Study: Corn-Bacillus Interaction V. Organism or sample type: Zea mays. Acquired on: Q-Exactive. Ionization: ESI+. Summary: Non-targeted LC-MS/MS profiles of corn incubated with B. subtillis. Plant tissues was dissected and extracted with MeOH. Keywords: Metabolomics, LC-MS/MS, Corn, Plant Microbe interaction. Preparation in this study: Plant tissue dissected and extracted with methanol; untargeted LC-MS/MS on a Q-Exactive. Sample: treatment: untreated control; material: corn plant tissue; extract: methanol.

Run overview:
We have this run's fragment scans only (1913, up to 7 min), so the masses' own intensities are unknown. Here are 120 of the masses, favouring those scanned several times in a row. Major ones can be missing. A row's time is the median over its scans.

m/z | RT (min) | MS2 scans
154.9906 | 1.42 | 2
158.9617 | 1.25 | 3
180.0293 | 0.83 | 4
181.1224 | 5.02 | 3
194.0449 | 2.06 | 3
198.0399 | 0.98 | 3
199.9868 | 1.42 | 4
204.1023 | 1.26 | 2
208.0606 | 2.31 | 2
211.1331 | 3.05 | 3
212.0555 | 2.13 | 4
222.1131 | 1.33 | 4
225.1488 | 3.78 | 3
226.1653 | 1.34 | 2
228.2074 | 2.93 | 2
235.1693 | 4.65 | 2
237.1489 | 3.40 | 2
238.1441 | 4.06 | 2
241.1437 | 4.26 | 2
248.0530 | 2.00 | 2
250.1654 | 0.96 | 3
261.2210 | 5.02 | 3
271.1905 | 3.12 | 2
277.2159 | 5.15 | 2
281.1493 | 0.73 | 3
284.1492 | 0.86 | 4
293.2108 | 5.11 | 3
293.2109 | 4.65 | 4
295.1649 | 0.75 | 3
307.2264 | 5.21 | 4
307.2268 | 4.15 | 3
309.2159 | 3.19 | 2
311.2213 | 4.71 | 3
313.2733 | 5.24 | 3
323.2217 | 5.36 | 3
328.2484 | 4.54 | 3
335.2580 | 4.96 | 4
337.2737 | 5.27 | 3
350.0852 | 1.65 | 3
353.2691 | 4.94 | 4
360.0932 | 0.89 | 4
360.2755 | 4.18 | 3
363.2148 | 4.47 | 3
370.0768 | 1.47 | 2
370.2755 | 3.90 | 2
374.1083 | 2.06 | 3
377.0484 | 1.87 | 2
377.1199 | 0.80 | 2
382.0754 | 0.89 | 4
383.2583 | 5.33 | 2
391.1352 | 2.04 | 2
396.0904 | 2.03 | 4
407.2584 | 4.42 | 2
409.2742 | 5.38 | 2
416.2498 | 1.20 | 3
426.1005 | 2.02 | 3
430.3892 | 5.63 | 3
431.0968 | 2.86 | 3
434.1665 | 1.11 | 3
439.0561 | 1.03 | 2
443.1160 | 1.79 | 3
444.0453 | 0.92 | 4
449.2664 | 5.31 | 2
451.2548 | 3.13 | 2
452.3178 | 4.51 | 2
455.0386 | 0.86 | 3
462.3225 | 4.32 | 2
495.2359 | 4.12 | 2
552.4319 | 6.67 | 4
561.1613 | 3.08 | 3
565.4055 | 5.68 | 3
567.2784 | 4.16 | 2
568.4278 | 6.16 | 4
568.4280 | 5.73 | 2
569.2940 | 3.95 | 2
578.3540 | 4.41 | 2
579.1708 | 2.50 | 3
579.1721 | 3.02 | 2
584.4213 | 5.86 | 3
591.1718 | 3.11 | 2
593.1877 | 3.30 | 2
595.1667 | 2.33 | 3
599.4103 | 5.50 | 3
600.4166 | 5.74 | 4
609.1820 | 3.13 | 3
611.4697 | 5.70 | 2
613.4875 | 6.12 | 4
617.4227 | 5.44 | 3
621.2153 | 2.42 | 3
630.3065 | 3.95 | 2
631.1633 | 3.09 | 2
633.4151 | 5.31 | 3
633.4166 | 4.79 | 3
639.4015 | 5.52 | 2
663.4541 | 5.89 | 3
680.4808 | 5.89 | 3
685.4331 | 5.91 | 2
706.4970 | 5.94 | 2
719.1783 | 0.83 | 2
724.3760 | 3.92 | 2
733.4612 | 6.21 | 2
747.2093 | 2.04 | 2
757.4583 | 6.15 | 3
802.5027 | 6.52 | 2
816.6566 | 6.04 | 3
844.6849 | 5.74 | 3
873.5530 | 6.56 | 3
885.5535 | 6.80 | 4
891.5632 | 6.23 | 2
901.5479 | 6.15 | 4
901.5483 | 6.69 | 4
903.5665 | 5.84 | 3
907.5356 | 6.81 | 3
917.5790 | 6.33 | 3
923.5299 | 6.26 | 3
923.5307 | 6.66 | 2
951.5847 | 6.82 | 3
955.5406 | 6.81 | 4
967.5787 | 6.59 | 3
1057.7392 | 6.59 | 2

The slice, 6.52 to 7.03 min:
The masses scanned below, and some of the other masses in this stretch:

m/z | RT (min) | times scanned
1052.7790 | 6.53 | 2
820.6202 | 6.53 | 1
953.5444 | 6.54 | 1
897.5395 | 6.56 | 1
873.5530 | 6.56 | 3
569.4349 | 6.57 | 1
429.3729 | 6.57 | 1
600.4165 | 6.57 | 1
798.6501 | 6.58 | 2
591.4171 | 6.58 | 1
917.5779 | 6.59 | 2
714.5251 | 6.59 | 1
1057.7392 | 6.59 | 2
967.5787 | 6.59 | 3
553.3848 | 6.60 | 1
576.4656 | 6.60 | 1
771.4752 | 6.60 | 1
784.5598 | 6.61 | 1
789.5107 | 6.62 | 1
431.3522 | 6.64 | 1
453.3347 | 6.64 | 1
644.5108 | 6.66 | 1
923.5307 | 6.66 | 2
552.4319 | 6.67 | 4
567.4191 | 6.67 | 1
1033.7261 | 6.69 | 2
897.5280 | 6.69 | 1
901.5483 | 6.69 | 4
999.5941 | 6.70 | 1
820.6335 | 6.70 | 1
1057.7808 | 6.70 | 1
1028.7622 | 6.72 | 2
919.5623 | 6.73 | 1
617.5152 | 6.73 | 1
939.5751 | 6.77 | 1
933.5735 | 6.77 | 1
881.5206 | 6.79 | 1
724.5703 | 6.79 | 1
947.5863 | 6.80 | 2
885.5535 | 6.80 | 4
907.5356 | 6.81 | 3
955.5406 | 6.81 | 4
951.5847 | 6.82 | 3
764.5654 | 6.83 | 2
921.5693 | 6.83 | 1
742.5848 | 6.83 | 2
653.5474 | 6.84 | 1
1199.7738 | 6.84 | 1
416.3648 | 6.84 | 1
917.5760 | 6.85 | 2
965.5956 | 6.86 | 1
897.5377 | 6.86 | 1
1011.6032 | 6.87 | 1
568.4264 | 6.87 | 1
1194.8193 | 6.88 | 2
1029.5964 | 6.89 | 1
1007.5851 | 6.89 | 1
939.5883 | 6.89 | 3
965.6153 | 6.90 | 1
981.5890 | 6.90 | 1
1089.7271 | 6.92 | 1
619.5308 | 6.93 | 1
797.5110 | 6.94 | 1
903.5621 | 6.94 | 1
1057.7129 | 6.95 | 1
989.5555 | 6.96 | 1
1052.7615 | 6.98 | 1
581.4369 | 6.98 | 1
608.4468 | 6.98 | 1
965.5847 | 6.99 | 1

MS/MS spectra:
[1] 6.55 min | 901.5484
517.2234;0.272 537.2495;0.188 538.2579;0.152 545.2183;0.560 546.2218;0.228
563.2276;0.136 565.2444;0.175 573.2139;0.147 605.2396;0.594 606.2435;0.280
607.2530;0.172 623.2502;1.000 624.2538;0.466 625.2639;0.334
Likely formula C55H72N4O7 ([M+H]+, ion C55H73N4O7+). Class: Tetrapyrroles and derivatives.
Candidates for C55H72N4O7 [M+H]+, with the chance of each:
C=Cc1c(C)c2cc3nc(c4c5[nH]c(cc6nc(cc1[nH]2)C(C=O)=C6CC)c(C)c5C(=O)C4(O)C(=O)OC)C(CCC(=O)OCC=C(C)CCCC(C)CCCC(C)CCCC(C)C)C3C (0.25)
not listed (0.75)
Peak assignments:
537.2495 C32H33N4O4+
545.2183 C33H29N4O4+
563.2276 C33H31N4O5+
565.2444 C33H33N4O5+
573.2139 C34H29N4O5+
605.2396 C35H33N4O6+
607.2530 C35H35N4O6+
623.2502 C35H35N4O7+
625.2639 C35H37N4O7+

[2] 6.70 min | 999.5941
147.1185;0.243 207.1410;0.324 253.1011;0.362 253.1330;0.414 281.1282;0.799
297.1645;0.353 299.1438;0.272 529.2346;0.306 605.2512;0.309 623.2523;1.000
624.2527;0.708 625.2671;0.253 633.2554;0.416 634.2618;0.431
Formula: undetermined. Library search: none.

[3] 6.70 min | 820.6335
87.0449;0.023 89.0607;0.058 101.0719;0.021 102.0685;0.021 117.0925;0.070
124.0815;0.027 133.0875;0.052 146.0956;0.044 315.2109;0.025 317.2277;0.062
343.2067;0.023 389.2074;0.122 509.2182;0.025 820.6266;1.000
Small ions: 146.0956 C10H12N+, 101.0719 C4H9N2O+, 89.0607 C4H9O2+, 87.0449 C4H7O2+. Formula: undetermined. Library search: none.

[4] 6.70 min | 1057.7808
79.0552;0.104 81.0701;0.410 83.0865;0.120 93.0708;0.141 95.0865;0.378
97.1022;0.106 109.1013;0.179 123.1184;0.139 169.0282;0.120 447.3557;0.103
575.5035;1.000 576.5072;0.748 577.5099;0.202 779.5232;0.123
Small ions: 109.1013 C8H13+, 93.0708 C7H9+, 83.0865 C6H11+, 81.0701 C6H9+. Formula: undetermined. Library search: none.

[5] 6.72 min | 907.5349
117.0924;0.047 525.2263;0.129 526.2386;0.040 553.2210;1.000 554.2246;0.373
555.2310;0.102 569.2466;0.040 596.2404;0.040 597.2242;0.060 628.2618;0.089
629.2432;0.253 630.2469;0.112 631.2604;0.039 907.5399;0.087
Likely formula C55H72N4O6 ([M+Na]+, ion C55H72N4NaO6+). Class: Tetrapyrroles and derivatives. Another ion of the same compound would help confirm this.
Peak assignments:
555.2310 C36H31N2O4+
907.5399 precursor

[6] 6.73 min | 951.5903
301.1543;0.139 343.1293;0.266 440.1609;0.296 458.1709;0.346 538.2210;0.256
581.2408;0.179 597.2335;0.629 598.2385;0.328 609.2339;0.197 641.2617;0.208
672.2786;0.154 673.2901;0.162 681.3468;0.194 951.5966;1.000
Formula: undetermined. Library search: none.

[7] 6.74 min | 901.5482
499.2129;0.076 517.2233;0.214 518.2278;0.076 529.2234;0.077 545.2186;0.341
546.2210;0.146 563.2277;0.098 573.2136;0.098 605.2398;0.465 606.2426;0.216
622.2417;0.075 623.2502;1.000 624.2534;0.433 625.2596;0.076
Likely formula C55H72N4O7 ([M+H]+, ion C55H73N4O7+). Class: Tetrapyrroles and derivatives.
Candidates for C55H72N4O7 [M+H]+, with the chance of each:
C=Cc1c(C)c2cc3nc(c4c5[nH]c(cc6nc(cc1[nH]2)C(C=O)=C6CC)c(C)c5C(=O)C4(O)C(=O)OC)C(CCC(=O)OCC=C(C)CCCC(C)CCCC(C)CCCC(C)C)C3C (0.25)
not listed (0.75)
Peak assignments:
545.2186 C33H29N4O4+
563.2277 C33H31N4O5+
573.2136 C34H29N4O5+
605.2398 C35H33N4O6+
623.2502 C35H35N4O7+

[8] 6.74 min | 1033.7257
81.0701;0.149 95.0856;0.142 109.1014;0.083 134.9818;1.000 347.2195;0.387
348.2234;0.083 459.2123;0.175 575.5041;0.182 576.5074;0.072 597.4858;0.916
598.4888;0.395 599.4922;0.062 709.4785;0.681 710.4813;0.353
Small ions: 109.1014 C8H13+, 95.0856 C7H11+, 81.0701 C6H9+. Formula: undetermined. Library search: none.

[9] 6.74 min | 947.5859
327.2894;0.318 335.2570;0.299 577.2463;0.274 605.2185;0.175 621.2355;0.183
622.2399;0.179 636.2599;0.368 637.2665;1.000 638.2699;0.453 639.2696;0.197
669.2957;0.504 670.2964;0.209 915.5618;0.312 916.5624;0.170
Precursor loses CH4O to 915.5618. Formula: undetermined. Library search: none.

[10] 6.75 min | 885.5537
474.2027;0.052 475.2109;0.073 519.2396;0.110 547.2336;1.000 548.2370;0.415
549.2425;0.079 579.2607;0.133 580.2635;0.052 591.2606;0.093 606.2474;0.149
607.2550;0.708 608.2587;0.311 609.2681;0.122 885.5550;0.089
Elutes with scan 5, and together they fit one molecule, C55H72N4O6, as [M+Na]+ there and [M+H]+ here. So this ion is probably C55H73N4O6+.
Peak assignments:
474.2027 C27H28N3O5+
519.2396 C32H31N4O3+
547.2336 C33H31N4O4+
579.2607 C34H35N4O5+
591.2606 C35H35N4O5+
606.2474 C35H34N4O6+•
607.2550 C35H35N4O6+
609.2681 C35H37N4O6+
885.5550 precursor

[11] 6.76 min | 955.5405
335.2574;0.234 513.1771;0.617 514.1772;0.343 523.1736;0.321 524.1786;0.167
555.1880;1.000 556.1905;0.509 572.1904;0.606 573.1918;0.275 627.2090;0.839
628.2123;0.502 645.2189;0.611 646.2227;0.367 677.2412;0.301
Formula: undetermined. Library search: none.

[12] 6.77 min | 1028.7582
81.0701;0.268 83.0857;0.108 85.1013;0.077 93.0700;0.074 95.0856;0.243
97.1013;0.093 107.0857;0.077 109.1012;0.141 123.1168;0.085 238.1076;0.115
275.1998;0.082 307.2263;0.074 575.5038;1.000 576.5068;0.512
Small ions: 123.1168 C9H15+, 109.1012 C8H13+, 107.0857 C8H11+, 97.1013 C7H13+, 95.0856 C7H11+, 93.0700 C7H9+, 85.1013 C6H13+, 83.0857 C6H11+, 81.0701 C6H9+. Formula: undetermined. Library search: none.

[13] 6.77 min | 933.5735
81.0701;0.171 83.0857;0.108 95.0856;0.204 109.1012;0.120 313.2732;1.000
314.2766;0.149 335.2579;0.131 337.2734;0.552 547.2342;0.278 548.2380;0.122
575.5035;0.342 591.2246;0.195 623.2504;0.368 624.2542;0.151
Small ions: 109.1012 C8H13+, 95.0856 C7H11+, 83.0857 C6H11+, 81.0701 C6H9+. Formula: undetermined. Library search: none.

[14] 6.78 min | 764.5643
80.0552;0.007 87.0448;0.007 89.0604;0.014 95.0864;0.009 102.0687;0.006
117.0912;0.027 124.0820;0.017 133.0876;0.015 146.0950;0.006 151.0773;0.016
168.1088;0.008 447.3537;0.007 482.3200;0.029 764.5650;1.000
Probably HexCer 36:2;O3, C42H79NO9, as [M+Na]+. A better scan would help confirm this.
Peak assignments:
87.0448 C4H7O2+
95.0864 C7H11+
117.0912 C6H13O2+
146.0950 C8H13NNa+
764.5650 precursor

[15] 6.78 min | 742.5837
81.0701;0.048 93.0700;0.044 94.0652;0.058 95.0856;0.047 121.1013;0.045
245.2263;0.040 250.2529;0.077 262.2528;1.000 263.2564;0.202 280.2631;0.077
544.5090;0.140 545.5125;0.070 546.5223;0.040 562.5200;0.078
Appears at about the same time as scan 14, and together they fit one molecule, C42H79NO9, as [M+Na]+ there and [M+H]+ here. Lipid HexCer 36:2;O3 (C42H79NO9, [M+H]+); chains and positions are not fixed.
Peak assignments:
81.0701 C6H9+
93.0700 C7H9+
94.0652 C6H8N+
95.0856 C7H11+
250.2529 C17H32N+
262.2528 C18H32N+
280.2631 C18H34NO+
544.5090 C36H66NO2+ (C6H14O7 lost)
545.5125 C33H69O5+ (C9H11NO4 lost)
546.5223 C36H68NO2+ (C6H12O7 lost)
562.5200 C36H68NO3+ (C6H12O6 lost)

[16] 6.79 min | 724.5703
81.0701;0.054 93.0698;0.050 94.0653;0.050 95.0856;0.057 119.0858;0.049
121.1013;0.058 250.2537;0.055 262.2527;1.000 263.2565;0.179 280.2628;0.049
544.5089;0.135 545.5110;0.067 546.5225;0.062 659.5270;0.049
Probably HexCer 36:3;O2, C42H77NO8, as [M+H]+.
Peak assignments:
81.0701 C6H9+
93.0698 C7H9+
94.0653 C6H8N+
95.0856 C7H11+
119.0858 C9H11+
250.2537 C17H32N+
262.2527 C18H32N+
280.2628 C18H34NO+
544.5089 C36H66NO2+ (C6H12O6 lost)
546.5225 C36H68NO2+ (C6H10O6 lost)
659.5270 C41H71O6+

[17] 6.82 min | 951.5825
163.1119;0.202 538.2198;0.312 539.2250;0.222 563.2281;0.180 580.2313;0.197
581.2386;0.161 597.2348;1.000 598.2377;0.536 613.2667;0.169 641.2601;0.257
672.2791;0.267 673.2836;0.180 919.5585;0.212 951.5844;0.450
Precursor loses CH4O to 919.5585. Formula: undetermined. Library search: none.

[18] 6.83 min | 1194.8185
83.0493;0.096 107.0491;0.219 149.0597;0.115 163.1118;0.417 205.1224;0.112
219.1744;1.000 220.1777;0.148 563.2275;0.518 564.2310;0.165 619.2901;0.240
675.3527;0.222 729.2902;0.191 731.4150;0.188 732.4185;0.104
Likely Antioxidant 1010, CC(C)(C)c1cc(CCC(=O)OCC(COC(=O)CCc2cc(C(C)(C)C)c(O)c(C(C)(C)C)c2)(COC(=O)CCc2cc(C(C)(C)C)c(O)c(C(C)(C)C)c2)COC(=O)CCc2cc(C(C)(C)C)c(O)c(C(C)(C)C)c2)cc(C(C)(C)C)c1O (C73H108O12, [M+NH4]+).
Candidates for C73H108O12 [M+NH4]+, with the chance of each:
Antioxidant 1010, CC(C)(C)c1cc(CCC(=O)OCC(COC(=O)CCc2cc(C(C)(C)C)c(O)c(C(C)(C)C)c2)(COC(=O)CCc2cc(C(C)(C)C)c(O)c(C(C)(C)C)c2)COC(=O)CCc2cc(C(C)(C)C)c(O)c(C(C)(C)C)c2)cc(C(C)(C)C)c1O (0.84)
not listed (0.16)
Peak assignments:
83.0493 C5H7O+
107.0491 C7H7O+ hydroxybenzyl
149.0597 C9H9O2+
163.1118 C11H15O+
205.1224 C13H17O2+
219.1744 C15H23O+ (*Cc1cc(C(C)(C)C)c(O)c(C(C)(C)C)c1)
675.3527 C40H51O9+
729.2902 C41H45O12+
731.4150 C44H59O9+

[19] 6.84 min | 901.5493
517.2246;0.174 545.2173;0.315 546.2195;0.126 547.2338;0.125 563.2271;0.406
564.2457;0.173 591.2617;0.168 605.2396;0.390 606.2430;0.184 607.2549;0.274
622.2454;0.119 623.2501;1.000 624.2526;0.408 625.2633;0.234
Likely formula C55H72N4O7 ([M+H]+, ion C55H73N4O7+). Class: Tetrapyrroles and derivatives.
Candidates for C55H72N4O7 [M+H]+, with the chance of each:
C=Cc1c(C)c2cc3nc(c4c5[nH]c(cc6nc(cc1[nH]2)C(C=O)=C6CC)c(C)c5C(=O)C4(O)C(=O)OC)C(CCC(=O)OCC=C(C)CCCC(C)CCCC(C)CCCC(C)C)C3C (0.14)
C=CC1=C(C)C2=NC1=CC1=NC(=C(CC)C1=CO)C=c1[nH]c3c(c1C)C(=O)C(O)(C(=O)OC)C=3C1=NC(=C2)C(C)C1CCC(=O)OCC=C(C)CCCC(C)CCCC(C)CCCC(C)C (0.04)
not listed (0.82)
Peak assignments:
545.2173 C33H29N4O4+
547.2338 C33H31N4O4+
563.2271 C33H31N4O5+
591.2617 C35H35N4O5+
605.2396 C35H33N4O6+
607.2549 C35H35N4O6+
622.2454 C35H34N4O7+•
623.2501 C35H35N4O7+
625.2633 C35H37N4O7+

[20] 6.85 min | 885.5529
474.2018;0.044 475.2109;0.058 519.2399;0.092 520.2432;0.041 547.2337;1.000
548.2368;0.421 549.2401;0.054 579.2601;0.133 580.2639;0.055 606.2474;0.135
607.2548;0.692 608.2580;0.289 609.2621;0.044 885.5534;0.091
Elutes with scan 5, and together they fit one molecule, C55H72N4O6, as [M+Na]+ there and [M+H]+ here. The ion is then C55H73N4O6+.
Peak assignments:
474.2018 C27H28N3O5+
519.2399 C32H31N4O3+
547.2337 C33H31N4O4+
579.2601 C34H35N4O5+
606.2474 C35H34N4O6+•
607.2548 C35H35N4O6+
885.5534 precursor

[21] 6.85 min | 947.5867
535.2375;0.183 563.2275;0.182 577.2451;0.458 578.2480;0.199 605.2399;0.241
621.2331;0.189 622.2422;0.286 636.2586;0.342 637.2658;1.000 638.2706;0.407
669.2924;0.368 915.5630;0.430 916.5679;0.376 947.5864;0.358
Precursor loses CH4O to 915.5630. Formula: undetermined. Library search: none.

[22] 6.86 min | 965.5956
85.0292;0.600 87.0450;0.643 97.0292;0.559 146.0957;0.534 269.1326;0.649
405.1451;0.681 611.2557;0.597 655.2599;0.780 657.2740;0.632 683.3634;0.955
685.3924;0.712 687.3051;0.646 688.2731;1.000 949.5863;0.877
Small ions: 146.0957 C10H12N+, 97.0292 C5H5O2+, 87.0450 C4H7O2+, 85.0292 C4H5O2+. Formula: undetermined. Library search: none.

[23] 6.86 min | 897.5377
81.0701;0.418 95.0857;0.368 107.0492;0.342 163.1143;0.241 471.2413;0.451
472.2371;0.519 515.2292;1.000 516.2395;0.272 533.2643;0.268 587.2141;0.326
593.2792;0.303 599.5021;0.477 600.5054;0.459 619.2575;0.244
Small ions: 95.0857 C7H11+, 81.0701 C6H9+. Formula: undetermined. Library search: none.

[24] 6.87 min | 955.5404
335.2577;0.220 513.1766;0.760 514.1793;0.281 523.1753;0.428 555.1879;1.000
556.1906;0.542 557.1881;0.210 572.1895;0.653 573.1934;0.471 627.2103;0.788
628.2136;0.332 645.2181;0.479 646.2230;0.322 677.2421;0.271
Formula: undetermined. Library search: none.

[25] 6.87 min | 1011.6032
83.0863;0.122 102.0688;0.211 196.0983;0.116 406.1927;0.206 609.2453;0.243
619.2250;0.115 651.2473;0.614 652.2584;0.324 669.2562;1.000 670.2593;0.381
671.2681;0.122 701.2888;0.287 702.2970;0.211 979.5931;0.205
Small ions: 83.0863 C6H11+. Formula: undetermined. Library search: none.

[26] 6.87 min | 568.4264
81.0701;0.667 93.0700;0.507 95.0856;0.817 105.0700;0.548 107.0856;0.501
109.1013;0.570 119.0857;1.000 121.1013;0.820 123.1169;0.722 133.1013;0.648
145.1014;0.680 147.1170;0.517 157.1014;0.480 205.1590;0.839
Small ions: 157.1014 C12H13+, 147.1170 C11H15+, 145.1014 C11H13+, 133.1013 C10H13+, 123.1169 C9H15+, 119.0857 C9H11+, 109.1013 C8H13+, 107.0856 C8H11+, 105.0700 C8H9+, 95.0856 C7H11+, 93.0700 C7H9+, 81.0701 C6H9+. Tentative formulas, best first: C38H54N3O+ 0.09. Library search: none.

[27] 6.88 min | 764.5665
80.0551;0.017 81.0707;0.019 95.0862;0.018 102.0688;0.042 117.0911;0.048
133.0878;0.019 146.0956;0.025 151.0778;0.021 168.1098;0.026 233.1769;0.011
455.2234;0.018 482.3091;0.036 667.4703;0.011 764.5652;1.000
A weak lead: HexCer 36:2;O3, C42H79NO9, [M+Na]+. A better scan would help confirm this.
Peak assignments:
81.0707 C6H9+
95.0862 C7H11+
117.0911 C6H13O2+
146.0956 C10H12N+
233.1769 C15H23NO+•
455.2234 C21H36NaO9+
764.5652 precursor

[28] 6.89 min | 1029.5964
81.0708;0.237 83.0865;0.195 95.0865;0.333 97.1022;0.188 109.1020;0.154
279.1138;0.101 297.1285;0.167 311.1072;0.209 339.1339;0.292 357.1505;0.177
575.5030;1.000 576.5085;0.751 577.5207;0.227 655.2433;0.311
Small ions: 109.1020 C8H13+, 83.0865 C6H11+, 81.0708 C6H9+. Formula: undetermined. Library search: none.

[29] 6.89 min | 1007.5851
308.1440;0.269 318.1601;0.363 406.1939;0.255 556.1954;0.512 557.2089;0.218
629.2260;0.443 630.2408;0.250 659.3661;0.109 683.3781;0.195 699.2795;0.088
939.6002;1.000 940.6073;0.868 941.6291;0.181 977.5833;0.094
Formula: undetermined. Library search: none.

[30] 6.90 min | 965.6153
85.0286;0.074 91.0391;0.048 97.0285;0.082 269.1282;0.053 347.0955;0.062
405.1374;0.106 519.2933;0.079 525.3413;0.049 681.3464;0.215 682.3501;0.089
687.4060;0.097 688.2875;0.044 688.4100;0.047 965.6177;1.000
Small ions: 91.0391 C3H7O3+, 85.0286 C4H5O2+. Formula: undetermined. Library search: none.

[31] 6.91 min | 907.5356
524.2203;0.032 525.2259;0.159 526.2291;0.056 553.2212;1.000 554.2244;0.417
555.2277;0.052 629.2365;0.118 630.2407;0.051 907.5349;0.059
Ion formula probably C55H72N4NaO6+.
Candidates for C55H72N4O6 [M+Na]+, with the chance of each:
Pheophytin-b, C=Cc1c(C)c2cc3nc(c4c5[nH]c(cc6nc(cc1[nH]2)C(C=O)=C6CC)c(C)c5C(=O)C4C(=O)OC)C(CCC(=O)OCC=C(C)CCCC(C)CCCC(C)CCCC(C)C)C3C (0.13)
not listed (0.87)

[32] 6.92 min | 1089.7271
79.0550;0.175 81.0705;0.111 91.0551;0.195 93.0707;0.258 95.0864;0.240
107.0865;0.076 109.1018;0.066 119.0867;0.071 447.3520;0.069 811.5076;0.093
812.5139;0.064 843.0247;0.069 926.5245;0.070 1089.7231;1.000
Small ions: 109.1018 C8H13+, 107.0865 C8H11+, 95.0864 C7H11+, 93.0707 C7H9+, 91.0551 C7H7+, 81.0705 C6H9+, 79.0550 C6H7+. Formula: undetermined. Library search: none.

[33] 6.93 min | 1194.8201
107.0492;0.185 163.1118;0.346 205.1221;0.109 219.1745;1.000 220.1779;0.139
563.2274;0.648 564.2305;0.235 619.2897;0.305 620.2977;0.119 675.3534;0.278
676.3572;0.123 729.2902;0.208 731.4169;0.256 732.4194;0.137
Likely Antioxidant 1010, CC(C)(C)c1cc(CCC(=O)OCC(COC(=O)CCc2cc(C(C)(C)C)c(O)c(C(C)(C)C)c2)(COC(=O)CCc2cc(C(C)(C)C)c(O)c(C(C)(C)C)c2)COC(=O)CCc2cc(C(C)(C)C)c(O)c(C(C)(C)C)c2)cc(C(C)(C)C)c1O (C73H108O12, [M+NH4]+).
Candidates for C73H108O12 [M+NH4]+, with the chance of each:
Antioxidant 1010, CC(C)(C)c1cc(CCC(=O)OCC(COC(=O)CCc2cc(C(C)(C)C)c(O)c(C(C)(C)C)c2)(COC(=O)CCc2cc(C(C)(C)C)c(O)c(C(C)(C)C)c2)COC(=O)CCc2cc(C(C)(C)C)c(O)c(C(C)(C)C)c2)cc(C(C)(C)C)c1O (0.83)
not listed (0.17)
Peak assignments:
107.0492 C7H7O+ hydroxybenzyl
163.1118 C11H15O+
205.1221 C13H17O2+
219.1745 C15H23O+ (*Cc1cc(C(C)(C)C)c(O)c(C(C)(C)C)c1)
675.3534 C40H51O9+
729.2902 C41H45O12+
731.4169 C44H59O9+

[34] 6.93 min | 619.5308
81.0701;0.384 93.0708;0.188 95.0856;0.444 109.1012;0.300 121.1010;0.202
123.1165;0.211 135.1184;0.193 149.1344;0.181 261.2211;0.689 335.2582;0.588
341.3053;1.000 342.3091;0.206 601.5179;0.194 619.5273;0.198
Likely formula C39H70O5 ([M+H]+, ion C39H71O5+). Class: Glycerolipids.
Peak assignments:
81.0701 C6H9+
93.0708 C7H9+
95.0856 C7H11+
109.1012 C8H13+
123.1165 C9H15+
261.2211 C18H29O+
335.2582 C21H35O3+
341.3053 C21H41O3+
601.5179 C39H69O4+ (H2O lost)
619.5273 precursor

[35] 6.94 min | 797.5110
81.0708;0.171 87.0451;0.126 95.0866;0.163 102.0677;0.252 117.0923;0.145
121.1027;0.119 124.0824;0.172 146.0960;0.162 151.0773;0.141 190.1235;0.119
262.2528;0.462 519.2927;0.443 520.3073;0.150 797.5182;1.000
Small ions: 146.0960 C10H12N+, 81.0708 C6H9+. Formula: undetermined. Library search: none.

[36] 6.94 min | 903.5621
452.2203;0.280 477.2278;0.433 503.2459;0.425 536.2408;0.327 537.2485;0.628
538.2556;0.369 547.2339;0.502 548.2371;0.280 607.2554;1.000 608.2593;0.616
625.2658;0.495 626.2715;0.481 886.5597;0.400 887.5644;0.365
Ion formula probably C55H75N4O7+. A better scan would help confirm this.
Candidates for C55H74N4O7 [M+H]+, with the chance of each:
C=Cc1c(C)c2cc3nc(c4c5nc(cc6[nH]c(cc1[nH]2)c(C)c6CC)C(C)=C5C(=O)OC4(O)C(=O)OC)C(CCC(=O)OCC=C(C)CCCC(C)CCCC(C)CCCC(C)C)C3C (0.07)
CCC1=C(C)C2=NC1=CC1=C(C)C3=C(O)C(O)(C(=O)OC)C(=C4NC(=CC5=NC(=C2)C(C(C)=O)=C5C)C(C)C4CCC(=O)OCC=C(C)CCCC(C)CCCC(C)CCCC(C)C)C3=N1 (0.04)
not listed (0.89)
Peak assignments:
537.2485 C32H33N4O4+
538.2556 C29H36N3O7+
547.2339 C33H31N4O4+
548.2371 C30H34N3O7+
607.2554 C35H35N4O6+
625.2658 C35H37N4O7+
626.2715 C35H38N4O7+•
886.5597 C55H74N4O6+•

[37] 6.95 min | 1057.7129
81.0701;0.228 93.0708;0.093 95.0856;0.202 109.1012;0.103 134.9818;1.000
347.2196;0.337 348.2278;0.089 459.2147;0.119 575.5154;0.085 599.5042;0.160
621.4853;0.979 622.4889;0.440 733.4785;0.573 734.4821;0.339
Small ions: 109.1012 C8H13+, 95.0856 C7H11+, 93.0708 C7H9+, 81.0701 C6H9+. Formula: undetermined. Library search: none.

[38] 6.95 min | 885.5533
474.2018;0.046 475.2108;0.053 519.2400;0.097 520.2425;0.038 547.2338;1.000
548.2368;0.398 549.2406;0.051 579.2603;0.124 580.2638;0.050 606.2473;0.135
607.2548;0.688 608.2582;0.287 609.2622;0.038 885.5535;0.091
This mass peaks at the same time as that of scan 5, and the two masses fit one molecule, C55H72N4O6, as [M+Na]+ there and [M+H]+ here. The ion is then C55H73N4O6+.
Peak assignments:
474.2018 C27H28N3O5+
519.2400 C32H31N4O3+
547.2338 C33H31N4O4+
579.2603 C34H35N4O5+
606.2473 C35H34N4O6+•
607.2548 C35H35N4O6+
885.5535 precursor

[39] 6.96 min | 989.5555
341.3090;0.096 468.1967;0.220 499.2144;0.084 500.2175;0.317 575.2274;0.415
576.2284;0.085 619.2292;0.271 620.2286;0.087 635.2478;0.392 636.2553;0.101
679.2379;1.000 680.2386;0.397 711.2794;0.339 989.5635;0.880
Formula: undetermined. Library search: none.

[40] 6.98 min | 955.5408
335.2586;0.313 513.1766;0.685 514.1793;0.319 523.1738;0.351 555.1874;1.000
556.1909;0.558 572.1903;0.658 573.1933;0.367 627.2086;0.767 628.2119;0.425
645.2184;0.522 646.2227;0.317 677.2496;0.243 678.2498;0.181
Formula: undetermined. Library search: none.

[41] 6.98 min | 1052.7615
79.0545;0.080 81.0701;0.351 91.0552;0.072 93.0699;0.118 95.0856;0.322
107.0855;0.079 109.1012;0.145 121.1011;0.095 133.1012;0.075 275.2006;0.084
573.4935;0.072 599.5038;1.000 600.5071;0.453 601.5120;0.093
Small ions: 133.1012 C10H13+, 109.1012 C8H13+, 107.0855 C8H11+, 95.0856 C7H11+, 93.0699 C7H9+, 91.0552 C7H7+, 81.0701 C6H9+, 79.0545 C6H7+. Formula: undetermined. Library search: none.

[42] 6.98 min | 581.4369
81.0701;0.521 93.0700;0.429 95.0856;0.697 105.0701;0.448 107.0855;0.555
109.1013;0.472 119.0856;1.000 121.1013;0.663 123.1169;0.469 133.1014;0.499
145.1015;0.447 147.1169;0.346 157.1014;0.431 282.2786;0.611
Likely formula C41H56O2 ([M+H]+, ion C41H57O2+).
Peak assignments:
81.0701 C6H9+
93.0700 C7H9+
95.0856 C7H11+
105.0701 C8H9+
107.0855 C8H11+
109.1013 C8H13+
119.0856 C9H11+
123.1169 C9H15+
133.1014 C10H13+
145.1015 C11H13+
147.1169 C11H15+
157.1014 C12H13+

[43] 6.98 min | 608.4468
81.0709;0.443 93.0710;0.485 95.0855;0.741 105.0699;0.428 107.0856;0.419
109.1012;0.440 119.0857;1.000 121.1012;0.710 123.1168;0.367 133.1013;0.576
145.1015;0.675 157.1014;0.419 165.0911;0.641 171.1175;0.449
Ion formula probably C42H58NO2+. Another ion of the same compound would help confirm this.
Peak assignments:
81.0709 C6H9+
95.0855 C7H11+
105.0699 C8H9+
107.0856 C8H11+
109.1012 C8H13+
119.0857 C9H11+
123.1168 C9H15+
133.1013 C10H13+
145.1015 C11H13+
157.1014 C12H13+
165.0911 C10H13O2+
171.1175 C13H15+

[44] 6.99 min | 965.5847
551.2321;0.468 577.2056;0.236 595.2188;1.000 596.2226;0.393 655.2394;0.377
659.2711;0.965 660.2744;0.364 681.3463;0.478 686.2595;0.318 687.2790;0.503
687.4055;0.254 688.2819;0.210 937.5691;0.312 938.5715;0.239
Precursor loses HCN to 938.5715. Formula: undetermined. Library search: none.

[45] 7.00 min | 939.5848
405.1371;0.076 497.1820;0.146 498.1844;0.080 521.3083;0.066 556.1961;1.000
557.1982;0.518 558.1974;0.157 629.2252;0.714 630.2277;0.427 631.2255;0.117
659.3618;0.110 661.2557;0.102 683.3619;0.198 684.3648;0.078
Formula: undetermined. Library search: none.

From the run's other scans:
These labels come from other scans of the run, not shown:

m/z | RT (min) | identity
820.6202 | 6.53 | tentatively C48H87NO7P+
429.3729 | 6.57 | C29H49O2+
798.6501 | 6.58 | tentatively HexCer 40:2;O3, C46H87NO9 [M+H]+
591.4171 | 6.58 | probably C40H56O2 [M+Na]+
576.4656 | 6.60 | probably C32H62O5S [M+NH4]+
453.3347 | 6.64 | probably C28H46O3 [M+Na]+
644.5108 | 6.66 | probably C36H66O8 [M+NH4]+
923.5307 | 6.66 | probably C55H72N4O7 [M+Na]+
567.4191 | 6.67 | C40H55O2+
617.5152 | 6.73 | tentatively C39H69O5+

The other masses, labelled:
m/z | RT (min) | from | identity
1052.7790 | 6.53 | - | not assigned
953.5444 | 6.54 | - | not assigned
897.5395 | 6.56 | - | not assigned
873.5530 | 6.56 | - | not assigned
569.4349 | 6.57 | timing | probably [M+H]+ of the molecule that gives 591.4171 (C40H56O2)
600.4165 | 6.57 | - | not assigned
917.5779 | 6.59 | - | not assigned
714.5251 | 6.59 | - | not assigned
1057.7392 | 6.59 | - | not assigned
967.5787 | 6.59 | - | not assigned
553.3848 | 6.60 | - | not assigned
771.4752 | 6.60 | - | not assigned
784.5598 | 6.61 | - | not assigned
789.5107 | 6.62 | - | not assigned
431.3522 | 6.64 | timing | probably [M+H]+ of the molecule that gives 453.3347 (C28H46O3)
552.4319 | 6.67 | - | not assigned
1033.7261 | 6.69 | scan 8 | not assigned
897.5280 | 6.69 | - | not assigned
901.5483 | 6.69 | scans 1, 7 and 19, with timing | probably [M+H]+ of the molecule that gives 923.5307 (C55H72N4O7)
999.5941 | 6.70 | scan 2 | not assigned
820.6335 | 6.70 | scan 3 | not assigned
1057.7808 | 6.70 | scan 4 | not assigned
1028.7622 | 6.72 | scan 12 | not assigned
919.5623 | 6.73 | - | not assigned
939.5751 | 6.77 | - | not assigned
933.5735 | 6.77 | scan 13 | not assigned
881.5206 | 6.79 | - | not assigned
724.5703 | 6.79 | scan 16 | likely HexCer 36:3;O2, C42H77NO8 [M+H]+
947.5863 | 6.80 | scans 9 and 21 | not assigned
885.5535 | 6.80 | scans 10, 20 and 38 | probably C55H72N4O6 [M+H]+
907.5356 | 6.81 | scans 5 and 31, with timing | probably [M+Na]+ of the molecule that gives 885.5535 (C55H72N4O6)
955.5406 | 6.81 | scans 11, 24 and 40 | not assigned
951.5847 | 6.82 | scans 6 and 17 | not assigned
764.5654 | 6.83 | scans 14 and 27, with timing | probably [M+Na]+ of the molecule that gives 742.5848 (HexCer 36:2;O3)
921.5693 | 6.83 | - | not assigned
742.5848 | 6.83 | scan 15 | HexCer 36:2;O3, C42H79NO9 [M+H]+
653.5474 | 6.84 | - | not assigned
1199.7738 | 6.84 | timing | probably [M+Na]+ of the molecule that gives 1194.8193 (likely Antioxidant 1010), usually a lab contaminant
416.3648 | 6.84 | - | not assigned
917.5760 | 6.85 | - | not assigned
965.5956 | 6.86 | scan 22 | not assigned
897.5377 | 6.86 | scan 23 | not assigned
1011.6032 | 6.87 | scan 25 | not assigned
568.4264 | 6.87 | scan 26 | not assigned
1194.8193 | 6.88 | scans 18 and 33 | likely Antioxidant 1010, C73H108O12 [M+NH4]+, usually a lab contaminant
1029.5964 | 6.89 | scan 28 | not assigned
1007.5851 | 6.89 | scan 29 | not assigned
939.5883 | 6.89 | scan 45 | not assigned
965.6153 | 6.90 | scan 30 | not assigned
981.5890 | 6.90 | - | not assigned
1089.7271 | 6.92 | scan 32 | not assigned
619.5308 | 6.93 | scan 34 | probably C39H70O5 [M+H]+
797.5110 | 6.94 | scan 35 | not assigned
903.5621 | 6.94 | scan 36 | tentatively C55H75N4O7+
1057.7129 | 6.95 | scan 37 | not assigned
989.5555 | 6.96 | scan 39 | not assigned
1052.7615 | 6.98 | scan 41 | not assigned
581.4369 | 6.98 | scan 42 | probably C41H56O2 [M+H]+
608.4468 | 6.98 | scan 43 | tentatively C42H58NO2+
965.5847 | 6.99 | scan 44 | not assigned

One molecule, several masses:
- At 6.58 min, 2 masses probably come from one molecule, C40H56O2: 591.4171 [M+Na]+ and 569.4349 [M+H]+.
- At 6.64 min, 2 masses probably come from one molecule, C28H46O3: 453.3347 [M+Na]+ and 431.3522 [M+H]+.
- At 6.66 min, 2 masses probably come from one molecule, C55H72N4O7: 923.5307 [M+Na]+ and 901.5483 [M+H]+.
- At 6.80 min, 2 masses probably come from one molecule, C55H72N4O6: 885.5535 [M+H]+ and 907.5356 [M+Na]+.
- At 6.83 min, 2 masses probably come from one molecule, HexCer 36:2;O3 (C42H79NO9): 742.5848 [M+H]+ and 764.5654 [M+Na]+.
- At 6.88 min, 2 masses probably come from one molecule, likely Antioxidant 1010 (C73H108O12), usually a lab contaminant: 1194.8193 [M+NH4]+ and 1199.7738 [M+Na]+.